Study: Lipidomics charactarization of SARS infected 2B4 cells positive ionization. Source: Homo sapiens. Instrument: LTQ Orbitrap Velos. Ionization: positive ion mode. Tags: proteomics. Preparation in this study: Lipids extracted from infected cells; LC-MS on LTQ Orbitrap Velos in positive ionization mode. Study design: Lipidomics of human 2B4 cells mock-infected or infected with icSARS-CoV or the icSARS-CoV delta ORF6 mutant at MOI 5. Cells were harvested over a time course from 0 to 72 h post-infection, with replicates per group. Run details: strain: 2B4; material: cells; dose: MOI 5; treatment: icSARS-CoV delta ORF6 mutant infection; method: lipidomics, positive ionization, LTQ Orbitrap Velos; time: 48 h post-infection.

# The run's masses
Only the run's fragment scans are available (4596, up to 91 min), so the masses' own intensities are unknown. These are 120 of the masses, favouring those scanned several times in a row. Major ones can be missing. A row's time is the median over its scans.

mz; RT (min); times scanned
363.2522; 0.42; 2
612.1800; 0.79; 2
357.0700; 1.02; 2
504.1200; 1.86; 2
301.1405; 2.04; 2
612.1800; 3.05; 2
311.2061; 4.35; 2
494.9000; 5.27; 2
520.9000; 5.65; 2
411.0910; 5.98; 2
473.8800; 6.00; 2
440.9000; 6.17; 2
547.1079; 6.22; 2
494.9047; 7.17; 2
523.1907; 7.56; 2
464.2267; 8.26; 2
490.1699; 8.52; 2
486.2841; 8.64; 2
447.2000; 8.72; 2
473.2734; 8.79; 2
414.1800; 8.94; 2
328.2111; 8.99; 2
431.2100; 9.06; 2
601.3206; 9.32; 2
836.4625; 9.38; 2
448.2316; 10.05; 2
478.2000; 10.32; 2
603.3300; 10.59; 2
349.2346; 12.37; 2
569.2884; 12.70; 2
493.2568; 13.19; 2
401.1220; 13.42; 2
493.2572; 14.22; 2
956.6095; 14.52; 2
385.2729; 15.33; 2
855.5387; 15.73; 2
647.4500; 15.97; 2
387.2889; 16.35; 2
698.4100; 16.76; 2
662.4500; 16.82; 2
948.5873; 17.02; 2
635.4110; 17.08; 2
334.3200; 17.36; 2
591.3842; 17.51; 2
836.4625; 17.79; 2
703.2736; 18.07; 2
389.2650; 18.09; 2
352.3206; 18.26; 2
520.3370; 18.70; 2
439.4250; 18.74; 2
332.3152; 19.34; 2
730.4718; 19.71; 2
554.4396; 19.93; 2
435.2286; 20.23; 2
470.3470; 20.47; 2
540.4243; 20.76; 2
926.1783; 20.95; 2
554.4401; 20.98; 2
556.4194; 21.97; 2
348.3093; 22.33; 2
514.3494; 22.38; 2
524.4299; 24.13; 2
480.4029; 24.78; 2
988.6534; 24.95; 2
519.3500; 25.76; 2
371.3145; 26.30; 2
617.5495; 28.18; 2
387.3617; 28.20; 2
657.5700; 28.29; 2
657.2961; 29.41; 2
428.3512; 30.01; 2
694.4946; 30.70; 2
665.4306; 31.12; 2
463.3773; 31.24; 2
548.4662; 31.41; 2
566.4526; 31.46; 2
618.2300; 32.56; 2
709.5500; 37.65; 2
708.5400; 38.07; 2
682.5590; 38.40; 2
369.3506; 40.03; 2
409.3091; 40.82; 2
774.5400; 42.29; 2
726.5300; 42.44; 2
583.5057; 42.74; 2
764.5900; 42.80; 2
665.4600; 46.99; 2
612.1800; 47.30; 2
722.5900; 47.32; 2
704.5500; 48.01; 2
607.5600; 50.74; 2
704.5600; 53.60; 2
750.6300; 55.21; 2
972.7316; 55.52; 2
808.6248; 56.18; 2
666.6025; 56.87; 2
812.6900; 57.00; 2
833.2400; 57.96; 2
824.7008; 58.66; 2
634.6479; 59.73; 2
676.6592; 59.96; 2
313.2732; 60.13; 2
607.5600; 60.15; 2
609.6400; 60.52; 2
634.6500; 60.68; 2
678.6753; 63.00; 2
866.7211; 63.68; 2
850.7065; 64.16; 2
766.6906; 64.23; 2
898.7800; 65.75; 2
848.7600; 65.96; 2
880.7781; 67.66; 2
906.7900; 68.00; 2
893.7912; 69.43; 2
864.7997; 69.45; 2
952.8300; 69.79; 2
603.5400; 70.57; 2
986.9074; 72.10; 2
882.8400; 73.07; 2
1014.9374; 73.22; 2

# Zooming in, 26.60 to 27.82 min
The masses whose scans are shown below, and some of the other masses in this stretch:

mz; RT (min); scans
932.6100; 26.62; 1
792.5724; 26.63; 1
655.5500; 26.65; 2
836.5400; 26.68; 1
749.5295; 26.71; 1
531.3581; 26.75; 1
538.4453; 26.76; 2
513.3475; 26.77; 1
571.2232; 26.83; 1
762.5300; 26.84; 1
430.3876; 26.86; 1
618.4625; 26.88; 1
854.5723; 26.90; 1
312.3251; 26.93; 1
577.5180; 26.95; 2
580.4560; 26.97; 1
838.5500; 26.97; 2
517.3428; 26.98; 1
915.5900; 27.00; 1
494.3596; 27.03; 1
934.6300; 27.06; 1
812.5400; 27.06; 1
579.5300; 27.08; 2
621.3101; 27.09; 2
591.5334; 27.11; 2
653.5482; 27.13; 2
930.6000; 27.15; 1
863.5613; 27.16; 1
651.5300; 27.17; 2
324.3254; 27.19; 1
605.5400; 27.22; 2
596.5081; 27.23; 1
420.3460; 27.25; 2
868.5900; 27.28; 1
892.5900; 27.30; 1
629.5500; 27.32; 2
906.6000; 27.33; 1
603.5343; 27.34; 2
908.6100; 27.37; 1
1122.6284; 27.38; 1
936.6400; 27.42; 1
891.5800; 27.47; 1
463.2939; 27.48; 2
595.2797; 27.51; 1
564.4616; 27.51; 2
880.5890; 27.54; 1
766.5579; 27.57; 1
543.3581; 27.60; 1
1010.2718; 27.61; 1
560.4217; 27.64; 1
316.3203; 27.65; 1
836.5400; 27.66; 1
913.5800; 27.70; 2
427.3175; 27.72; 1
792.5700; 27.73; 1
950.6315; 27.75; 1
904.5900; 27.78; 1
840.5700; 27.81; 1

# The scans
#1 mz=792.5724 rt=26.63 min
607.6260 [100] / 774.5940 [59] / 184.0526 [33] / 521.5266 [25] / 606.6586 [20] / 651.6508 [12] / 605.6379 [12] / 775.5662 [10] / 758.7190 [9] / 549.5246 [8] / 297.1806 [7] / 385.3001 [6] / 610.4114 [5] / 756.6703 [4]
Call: Best ion formula, uncertain: C42H83NO10P+. Confidence 0.72.
Fragment ions:
- 549.5246: C36H69O3+
- 521.5266: C35H69O2+
- 297.1806: C13H30O5P+

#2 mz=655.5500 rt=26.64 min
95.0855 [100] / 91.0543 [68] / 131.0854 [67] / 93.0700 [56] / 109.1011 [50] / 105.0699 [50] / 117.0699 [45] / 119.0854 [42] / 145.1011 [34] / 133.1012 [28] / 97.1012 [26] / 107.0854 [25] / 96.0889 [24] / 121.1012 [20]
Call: Formula candidates: C39H75O7+ 0.77. Top candidate: [M+H]+ of C39H74O7. Under C39H75O7+: assigned ions: 145.1011 C11H13+, 133.1012 C10H13+, 131.0854 C10H11+, 121.1012 C9H13+, 119.0854 C9H11+, 117.0699 C9H9+, 109.1011 C8H13+, 107.0854 C8H11+, 105.0699 C8H9+, 97.1012 C7H13+, 95.0855 C7H11+, 93.0700 C7H9+, 91.0543 C7H7+. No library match.

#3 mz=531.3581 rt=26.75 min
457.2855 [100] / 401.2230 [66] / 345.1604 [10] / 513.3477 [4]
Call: Best ion formula, uncertain: C32H52O4P+. Another ion of the same compound would help confirm this. Confidence 0.67.
Fragment ions:
- 457.2855: C28H42O3P+ loss of C4H10O
- 401.2230: C24H34O3P+ loss of C8H18O
- 345.1604: C20H26O3P+ loss of C12H26O

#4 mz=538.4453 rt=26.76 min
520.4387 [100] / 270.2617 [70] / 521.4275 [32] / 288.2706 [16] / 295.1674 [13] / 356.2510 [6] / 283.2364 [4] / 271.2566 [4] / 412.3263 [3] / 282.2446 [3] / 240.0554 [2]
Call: Best ion formula, uncertain: C32H60NO5+. This scan alone may not settle the call.

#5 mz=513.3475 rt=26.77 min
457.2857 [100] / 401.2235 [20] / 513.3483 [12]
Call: Best ion formula, uncertain: C32H50O3P+. Confidence 0.72.
Structure candidates for C32H49O3P [M+H]+, most likely first:
- CC(C)COp1oc2c(C(C)(C)C)cc(C(C)(C)C)cc2c2cc(C(C)(C)C)cc(C(C)(C)C)c2o1 0.12
- CCCCOp1oc2c(C(C)(C)C)cc(C(C)(C)C)cc2c2cc(C(C)(C)C)cc(C(C)(C)C)c2o1 (in silico) 0.08
- CC(C)COp1oc2c(CC(C)C)cc(CC(C)C)cc2c2cc(CC(C)C)cc(CC(C)C)c2o1 0.04
- none of these 0.76
Fragment ions:
- 513.3483: C32H50O3P+ precursor
- 457.2857: C28H42O3P+ loss of C4H8
- 401.2235: C24H34O3P+ loss of C8H16

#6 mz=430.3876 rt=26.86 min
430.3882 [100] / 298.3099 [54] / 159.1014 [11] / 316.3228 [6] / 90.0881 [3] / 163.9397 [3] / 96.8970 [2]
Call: Best ion formula, uncertain: C25H52NO4+. Confidence 0.79.
Fragment ions:
- 430.3882: C25H52NO4+ precursor
- 298.3099: C19H40NO+ loss of C6H12O3
- 159.1014: C8H15O3+

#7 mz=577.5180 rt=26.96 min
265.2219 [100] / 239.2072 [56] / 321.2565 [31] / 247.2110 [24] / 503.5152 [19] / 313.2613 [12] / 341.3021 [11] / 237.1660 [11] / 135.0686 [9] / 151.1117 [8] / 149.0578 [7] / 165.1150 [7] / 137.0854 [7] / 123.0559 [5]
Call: Ion formula C37H69O4+; adduct and structure open. This scan alone may not settle the call. Some main peaks are unassigned, so the spectrum may be mixed.

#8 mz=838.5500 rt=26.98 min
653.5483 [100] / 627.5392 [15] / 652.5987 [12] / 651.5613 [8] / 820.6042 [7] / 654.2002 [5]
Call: A weak lead: PS 40:6, C46H78NO10P, [M+H]+. What was isolated is the M+2 isotope of that ion. Confidence 0.54.

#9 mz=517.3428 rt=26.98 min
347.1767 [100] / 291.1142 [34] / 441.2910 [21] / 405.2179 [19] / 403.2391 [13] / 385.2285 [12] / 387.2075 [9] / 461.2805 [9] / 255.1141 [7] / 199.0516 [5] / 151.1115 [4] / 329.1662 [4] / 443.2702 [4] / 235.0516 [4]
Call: Best ion formula, uncertain: C31H50O4P+. Confidence 0.55.
Fragment ions:
- 461.2805: C27H42O4P+ loss of C4H8
- 405.2179: C23H34O4P+ loss of C8H16
- 403.2391: C24H36O3P+ loss of C7H14O
- 387.2075: C23H32O3P+ loss of C8H18O
- 347.1767: C20H28O3P+ loss of C11H22O
- 291.1142: C16H20O3P+
- 255.1141: C13H20O3P+
- 199.0516: C9H12O3P+
- 151.1115: C10H15O+

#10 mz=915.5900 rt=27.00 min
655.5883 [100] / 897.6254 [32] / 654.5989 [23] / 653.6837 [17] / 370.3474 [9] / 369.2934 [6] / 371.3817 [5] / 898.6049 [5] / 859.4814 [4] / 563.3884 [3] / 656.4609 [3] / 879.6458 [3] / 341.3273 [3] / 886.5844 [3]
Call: A weak lead: PI 40:4, C49H87O13P, [M+H]+. This scan alone may not settle the call. Confidence 0.69.
Fragment ions:
- 655.5883: C40H79O6+

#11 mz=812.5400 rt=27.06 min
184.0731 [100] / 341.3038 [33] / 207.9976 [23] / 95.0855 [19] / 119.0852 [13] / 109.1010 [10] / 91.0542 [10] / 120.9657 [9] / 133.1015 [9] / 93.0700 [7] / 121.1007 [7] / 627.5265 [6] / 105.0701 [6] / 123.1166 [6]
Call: Likely formula C44H78NO10P ([M+H]+, ion C44H79NO10P+). Confidence 0.99.
Fragment ions:
- 341.3038: C21H41O3+
- 184.0731: C5H15NO4P+
- 133.1015: C10H13+
- 123.1166: C9H15+
- 121.1007: C9H13+
- 119.0852: C9H11+
- 109.1010: C8H13+
- 105.0701: C8H9+
- 95.0855: C7H11+
- 93.0700: C7H9+
- 91.0542: C7H7+

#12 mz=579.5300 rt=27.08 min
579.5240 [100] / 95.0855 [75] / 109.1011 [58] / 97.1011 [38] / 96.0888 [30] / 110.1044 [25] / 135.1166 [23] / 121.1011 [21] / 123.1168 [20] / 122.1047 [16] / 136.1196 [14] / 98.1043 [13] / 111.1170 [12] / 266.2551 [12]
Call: Low-mass fragments fit 135.1166 C10H15+, 123.1168 C9H15+, 121.1011 C9H13+, 111.1170 C8H15+, 109.1011 C8H13+, 97.1011 C7H13+, 95.0855 C7H11+. No formula scored well. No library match.

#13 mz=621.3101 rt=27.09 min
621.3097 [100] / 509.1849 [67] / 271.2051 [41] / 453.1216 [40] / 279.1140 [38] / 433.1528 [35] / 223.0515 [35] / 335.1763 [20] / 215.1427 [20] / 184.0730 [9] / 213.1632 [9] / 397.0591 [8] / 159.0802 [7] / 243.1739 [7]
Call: Likely formula C33H50O7P2 ([M+H]+, ion C33H51O7P2+). Confidence 0.96.
Fragment ions:
- 621.3097: C33H51O7P2+ precursor
- 509.1849: C25H35O7P2+ loss of C8H16
- 453.1216: C21H27O7P2+ loss of C12H24
- 433.1528: C19H31O7P2+ loss of C14H20
- 397.0591: C17H19O7P2+
- 335.1763: C19H28O3P+
- 279.1140: C15H20O3P+
- 271.2051: C19H27O+
- 243.1739: C17H23O+
- 223.0515: C11H12O3P+
- 215.1427: C15H19O+
- 213.1632: C16H21+
- 159.0802: C11H11O+

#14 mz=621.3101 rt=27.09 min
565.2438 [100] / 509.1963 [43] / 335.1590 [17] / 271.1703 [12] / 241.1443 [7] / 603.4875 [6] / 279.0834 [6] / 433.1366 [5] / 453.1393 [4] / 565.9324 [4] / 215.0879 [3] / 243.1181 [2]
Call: Ion formula C33H51O7P2+; adduct and structure open. This scan alone may not settle the call.

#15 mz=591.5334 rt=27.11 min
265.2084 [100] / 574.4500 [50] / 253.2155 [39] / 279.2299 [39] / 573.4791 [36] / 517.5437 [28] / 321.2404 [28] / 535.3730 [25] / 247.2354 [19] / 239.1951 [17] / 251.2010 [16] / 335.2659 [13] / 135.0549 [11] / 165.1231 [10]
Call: Best ion formula, uncertain: C38H71O4+. This scan alone may not settle the call.

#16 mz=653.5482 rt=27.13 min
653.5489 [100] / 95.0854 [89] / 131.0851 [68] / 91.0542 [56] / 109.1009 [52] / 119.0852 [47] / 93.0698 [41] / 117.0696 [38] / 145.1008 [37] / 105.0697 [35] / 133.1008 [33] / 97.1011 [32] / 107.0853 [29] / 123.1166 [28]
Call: Ion formula C43H73O4+; adduct and structure open. Confidence 0.98. Class: Glycerolipids.
Fragment ions:
- 653.5489: C43H73O4+ precursor
- 145.1008: C11H13+
- 133.1008: C10H13+
- 131.0851: C10H11+
- 123.1166: C9H15+
- 119.0852: C9H11+
- 117.0696: C9H9+
- 109.1009: C8H13+
- 107.0853: C8H11+
- 105.0697: C8H9+
- 97.1011: C7H13+
- 95.0854: C7H11+
- 93.0698: C7H9+
- 91.0542: C7H7+

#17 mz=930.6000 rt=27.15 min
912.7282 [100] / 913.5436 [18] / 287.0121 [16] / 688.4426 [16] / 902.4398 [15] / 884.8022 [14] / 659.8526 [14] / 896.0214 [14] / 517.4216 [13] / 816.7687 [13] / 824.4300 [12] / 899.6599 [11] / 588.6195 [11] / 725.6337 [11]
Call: Best ion formula, uncertain: C49H89NO13P+. This scan alone may not settle the call. Some main peaks are unassigned, so the spectrum may be mixed.

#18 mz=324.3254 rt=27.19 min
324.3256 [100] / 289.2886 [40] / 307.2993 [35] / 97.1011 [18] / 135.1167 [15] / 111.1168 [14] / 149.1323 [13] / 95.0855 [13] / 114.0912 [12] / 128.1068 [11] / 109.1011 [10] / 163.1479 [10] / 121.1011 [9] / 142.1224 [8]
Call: Likely formula C21H41NO ([M+H]+, ion C21H42NO+). Confidence 0.94.
Fragment ions:
- 324.3256: C21H42NO+ precursor
- 307.2993: C21H39O+ loss of NH3
- 289.2886: C21H37+ loss of H2O + NH3
- 163.1479: C12H19+
- 149.1323: C11H17+
- 142.1224: C8H16NO+ loss of C13H26
- 135.1167: C10H15+
- 128.1068: C7H14NO+ loss of C14H28
- 121.1011: C9H13+
- 114.0912: C6H12NO+
- 111.1168: C8H15+
- 109.1011: C8H13+
- 97.1011: C7H13+
- 95.0855: C7H11+

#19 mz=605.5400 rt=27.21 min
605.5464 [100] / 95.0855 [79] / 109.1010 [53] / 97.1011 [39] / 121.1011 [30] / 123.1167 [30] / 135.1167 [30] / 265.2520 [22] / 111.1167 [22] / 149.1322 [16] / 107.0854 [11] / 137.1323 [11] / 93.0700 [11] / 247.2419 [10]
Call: Low-mass fragments fit 149.1322 C11H17+, 137.1323 C10H17+, 135.1167 C10H15+, 123.1167 C9H15+, 121.1011 C9H13+, 111.1167 C8H15+, 109.1010 C8H13+, 107.0854 C8H11+, 97.1011 C7H13+, 95.0855 C7H11+, 93.0700 C7H9+. Formula candidates: C39H74O2P+ 0.88. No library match.

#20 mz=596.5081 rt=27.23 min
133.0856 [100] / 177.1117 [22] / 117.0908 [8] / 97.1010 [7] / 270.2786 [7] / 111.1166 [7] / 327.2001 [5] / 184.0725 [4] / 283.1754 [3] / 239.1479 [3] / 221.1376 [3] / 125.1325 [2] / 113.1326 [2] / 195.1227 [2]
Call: [M+NH4]+ of C32H66O8; a weak lead is CCCCCCCCCCCCCCCCCCOCCOCCOCCOCCOCCOCCOCCO or something close to it. Confidence 0.67. Class: Organooxygen compounds.
Fragment ions:
- 327.2001: C14H31O8+
- 270.2786: C17H36NO+
- 117.0908: C6H13O2+
- 111.1166: C8H15+
- 97.1010: C7H13+

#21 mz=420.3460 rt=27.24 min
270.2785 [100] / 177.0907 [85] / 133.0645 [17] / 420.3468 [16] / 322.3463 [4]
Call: Best ion formula, uncertain: C26H46NO3+. Confidence 0.79.
Fragment ions:
- 420.3468: C26H46NO3+ precursor
- 270.2785: C17H36NO+ loss of C9H10O2
- 177.0907: C11H13O2+
- 133.0645: C9H9O+

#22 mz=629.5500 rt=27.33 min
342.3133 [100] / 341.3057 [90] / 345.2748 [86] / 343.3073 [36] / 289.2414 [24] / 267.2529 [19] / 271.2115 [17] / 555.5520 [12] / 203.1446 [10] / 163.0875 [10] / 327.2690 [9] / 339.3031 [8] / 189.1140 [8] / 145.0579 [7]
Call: Best ion formula, uncertain: C41H73O4+. Confidence 0.54.
Fragment ions:
- 555.5520: C39H71O+ loss of C2H2O3
- 341.3057: C21H41O3+
- 339.3031: C25H39+
- 327.2690: C23H35O+

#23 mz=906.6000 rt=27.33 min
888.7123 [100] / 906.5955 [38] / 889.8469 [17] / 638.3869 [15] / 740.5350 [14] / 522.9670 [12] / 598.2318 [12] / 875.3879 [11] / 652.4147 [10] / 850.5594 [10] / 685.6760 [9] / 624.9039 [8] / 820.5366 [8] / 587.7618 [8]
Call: Best ion formula, uncertain: C47H89NO13P+. Another ion of the same compound would help confirm this. Some main peaks are unassigned, so the spectrum may be mixed.

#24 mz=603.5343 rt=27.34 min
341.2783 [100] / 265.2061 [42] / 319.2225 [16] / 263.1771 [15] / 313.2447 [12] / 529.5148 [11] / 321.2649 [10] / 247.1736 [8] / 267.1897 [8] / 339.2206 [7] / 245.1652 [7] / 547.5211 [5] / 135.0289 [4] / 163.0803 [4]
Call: Ion formula C39H71O4+; adduct and structure open. This scan alone may not settle the call. Some main peaks are unassigned, so the spectrum may be mixed.

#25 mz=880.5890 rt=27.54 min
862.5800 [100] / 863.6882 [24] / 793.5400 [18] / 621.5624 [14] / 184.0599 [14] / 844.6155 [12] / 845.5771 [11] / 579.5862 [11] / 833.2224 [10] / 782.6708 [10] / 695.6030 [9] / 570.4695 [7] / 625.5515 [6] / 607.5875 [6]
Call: Best ion formula, uncertain: C45H87NO13P+. Confidence 0.55.
Fragment ions:
- 862.5800: C45H85NO12P+ loss of H2O
- 845.5771: C45H84NO11P+•
- 625.5515: C42H73O3+
- 621.5624: C43H73O2+
- 579.5862: C42H75+
- 570.4695: C33H64NO6+
- 184.0599: C8H10NO4+

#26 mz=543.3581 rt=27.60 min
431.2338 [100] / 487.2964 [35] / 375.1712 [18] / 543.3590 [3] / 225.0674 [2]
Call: Likely formula C33H51O4P ([M+H]+, ion C33H52O4P+). Confidence 0.91.
Fragment ions:
- 543.3590: C33H52O4P+ precursor
- 487.2964: C29H44O4P+ loss of C4H8
- 431.2338: C25H36O4P+ loss of C8H16
- 375.1712: C21H28O4P+ loss of C12H24

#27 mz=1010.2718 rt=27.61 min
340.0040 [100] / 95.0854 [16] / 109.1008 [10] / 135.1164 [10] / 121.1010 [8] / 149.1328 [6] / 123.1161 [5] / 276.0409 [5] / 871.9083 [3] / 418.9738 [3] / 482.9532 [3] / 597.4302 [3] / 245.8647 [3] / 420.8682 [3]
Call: Low-mass fragments fit 149.1328 C11H17+, 135.1164 C10H15+, 121.1010 C9H13+, 109.1008 C8H13+, 95.0854 C7H11+. No formula scored well. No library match.

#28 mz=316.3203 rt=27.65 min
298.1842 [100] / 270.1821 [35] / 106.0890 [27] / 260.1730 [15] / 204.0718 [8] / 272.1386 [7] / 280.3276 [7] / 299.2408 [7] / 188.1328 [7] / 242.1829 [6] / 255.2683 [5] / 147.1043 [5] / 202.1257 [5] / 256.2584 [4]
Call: Best ion formula, uncertain: C19H42NO2+. Some main peaks are unassigned, so the spectrum may be mixed.

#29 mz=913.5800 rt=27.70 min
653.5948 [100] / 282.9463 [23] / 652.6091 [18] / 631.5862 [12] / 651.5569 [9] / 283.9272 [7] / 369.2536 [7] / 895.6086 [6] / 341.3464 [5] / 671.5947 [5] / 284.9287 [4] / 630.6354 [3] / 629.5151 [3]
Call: Likely formula C47H87O13P ([M+Na]+, ion C47H87NaO13P+). This scan alone may not settle the call. Confidence 0.76.
Fragment ions:
- 653.5948: C39H83NaO3P+
- 631.5862: C38H79O6+
- 282.9463: C4H5NaO11P+

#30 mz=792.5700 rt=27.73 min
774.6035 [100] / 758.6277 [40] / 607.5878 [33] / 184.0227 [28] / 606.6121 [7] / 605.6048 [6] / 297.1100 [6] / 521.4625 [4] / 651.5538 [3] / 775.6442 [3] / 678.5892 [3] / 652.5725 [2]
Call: Best ion formula, uncertain: C42H83NO10P+. This scan alone may not settle the call. Some main peaks are unassigned, so the spectrum may be mixed.

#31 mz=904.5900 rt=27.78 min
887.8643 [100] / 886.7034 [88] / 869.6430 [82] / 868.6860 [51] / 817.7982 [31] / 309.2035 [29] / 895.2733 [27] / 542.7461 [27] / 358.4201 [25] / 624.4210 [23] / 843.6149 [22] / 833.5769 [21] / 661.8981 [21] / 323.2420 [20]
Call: Best ion formula, uncertain: C47H87NO13P+. This scan alone may not settle the call. Some main peaks are unassigned, so the spectrum may be mixed.

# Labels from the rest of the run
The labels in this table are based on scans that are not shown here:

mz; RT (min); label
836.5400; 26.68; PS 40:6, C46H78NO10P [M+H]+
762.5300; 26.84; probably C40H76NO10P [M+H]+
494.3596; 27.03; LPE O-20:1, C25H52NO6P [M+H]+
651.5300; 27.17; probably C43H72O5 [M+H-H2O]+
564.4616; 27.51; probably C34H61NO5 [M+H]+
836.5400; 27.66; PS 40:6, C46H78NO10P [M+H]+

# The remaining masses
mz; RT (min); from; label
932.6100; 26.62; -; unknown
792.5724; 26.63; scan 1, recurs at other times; tentatively C42H83NO10P+ (perhaps background, or a peak's tail)
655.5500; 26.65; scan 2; unknown
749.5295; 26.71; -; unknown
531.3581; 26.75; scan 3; tentatively C32H52O4P+
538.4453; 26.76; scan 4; tentatively C32H60NO5+
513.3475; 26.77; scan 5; tentatively C32H50O3P+
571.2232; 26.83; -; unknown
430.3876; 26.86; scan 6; tentatively C25H52NO4+
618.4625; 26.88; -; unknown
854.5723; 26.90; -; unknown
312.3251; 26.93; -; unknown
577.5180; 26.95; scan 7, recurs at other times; probably C37H69O4+ (the spectrum may be mixed) (perhaps background, or a peak's tail)
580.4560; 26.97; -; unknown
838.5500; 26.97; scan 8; perhaps an isotope peak of C46H79NO10P+
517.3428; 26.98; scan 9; tentatively C31H50O4P+
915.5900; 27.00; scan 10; tentatively PI 40:4, C49H87O13P [M+H]+
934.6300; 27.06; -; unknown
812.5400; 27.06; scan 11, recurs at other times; probably C44H78NO10P [M+H]+ (perhaps background, or a peak's tail)
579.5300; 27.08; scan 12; unknown
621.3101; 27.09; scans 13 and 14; probably C33H50O7P2 [M+H]+
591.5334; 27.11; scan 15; tentatively C38H71O4+
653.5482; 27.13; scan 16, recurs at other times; C43H73O4+ (perhaps background, or a peak's tail)
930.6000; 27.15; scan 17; tentatively C49H89NO13P+ (the spectrum may be mixed)
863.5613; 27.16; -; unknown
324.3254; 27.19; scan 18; probably C21H41NO [M+H]+
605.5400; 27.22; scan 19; unknown
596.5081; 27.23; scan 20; tentatively CCCCCCCCCCCCCCCCCCOCCOCCOCCOCCOCCOCCOCCO or an isomer, C32H66O8 [M+NH4]+, usually a lab contaminant
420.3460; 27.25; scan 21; tentatively C26H46NO3+
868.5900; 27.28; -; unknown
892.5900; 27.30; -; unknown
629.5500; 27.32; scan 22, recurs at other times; tentatively C41H73O4+ (perhaps background, or a peak's tail)
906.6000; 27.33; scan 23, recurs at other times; tentatively C47H89NO13P+ (the spectrum may be mixed) (perhaps background, or a peak's tail)
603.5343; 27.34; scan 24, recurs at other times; probably C39H71O4+ (the spectrum may be mixed) (perhaps background, or a peak's tail)
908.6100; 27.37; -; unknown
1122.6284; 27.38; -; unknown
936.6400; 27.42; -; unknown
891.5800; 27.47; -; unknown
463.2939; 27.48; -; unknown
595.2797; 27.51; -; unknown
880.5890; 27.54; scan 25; tentatively C45H87NO13P+
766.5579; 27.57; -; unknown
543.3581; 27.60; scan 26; probably C33H51O4P [M+H]+
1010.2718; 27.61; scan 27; unknown
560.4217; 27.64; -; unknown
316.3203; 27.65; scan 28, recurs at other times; tentatively C19H42NO2+ (the spectrum may be mixed) (perhaps background, or a peak's tail)
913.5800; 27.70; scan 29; probably C47H87O13P [M+Na]+
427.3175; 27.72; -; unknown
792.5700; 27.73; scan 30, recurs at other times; tentatively C42H83NO10P+ (the spectrum may be mixed) (perhaps background, or a peak's tail)
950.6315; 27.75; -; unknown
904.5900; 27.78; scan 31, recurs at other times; tentatively C47H87NO13P+ (the spectrum may be mixed) (perhaps background, or a peak's tail)
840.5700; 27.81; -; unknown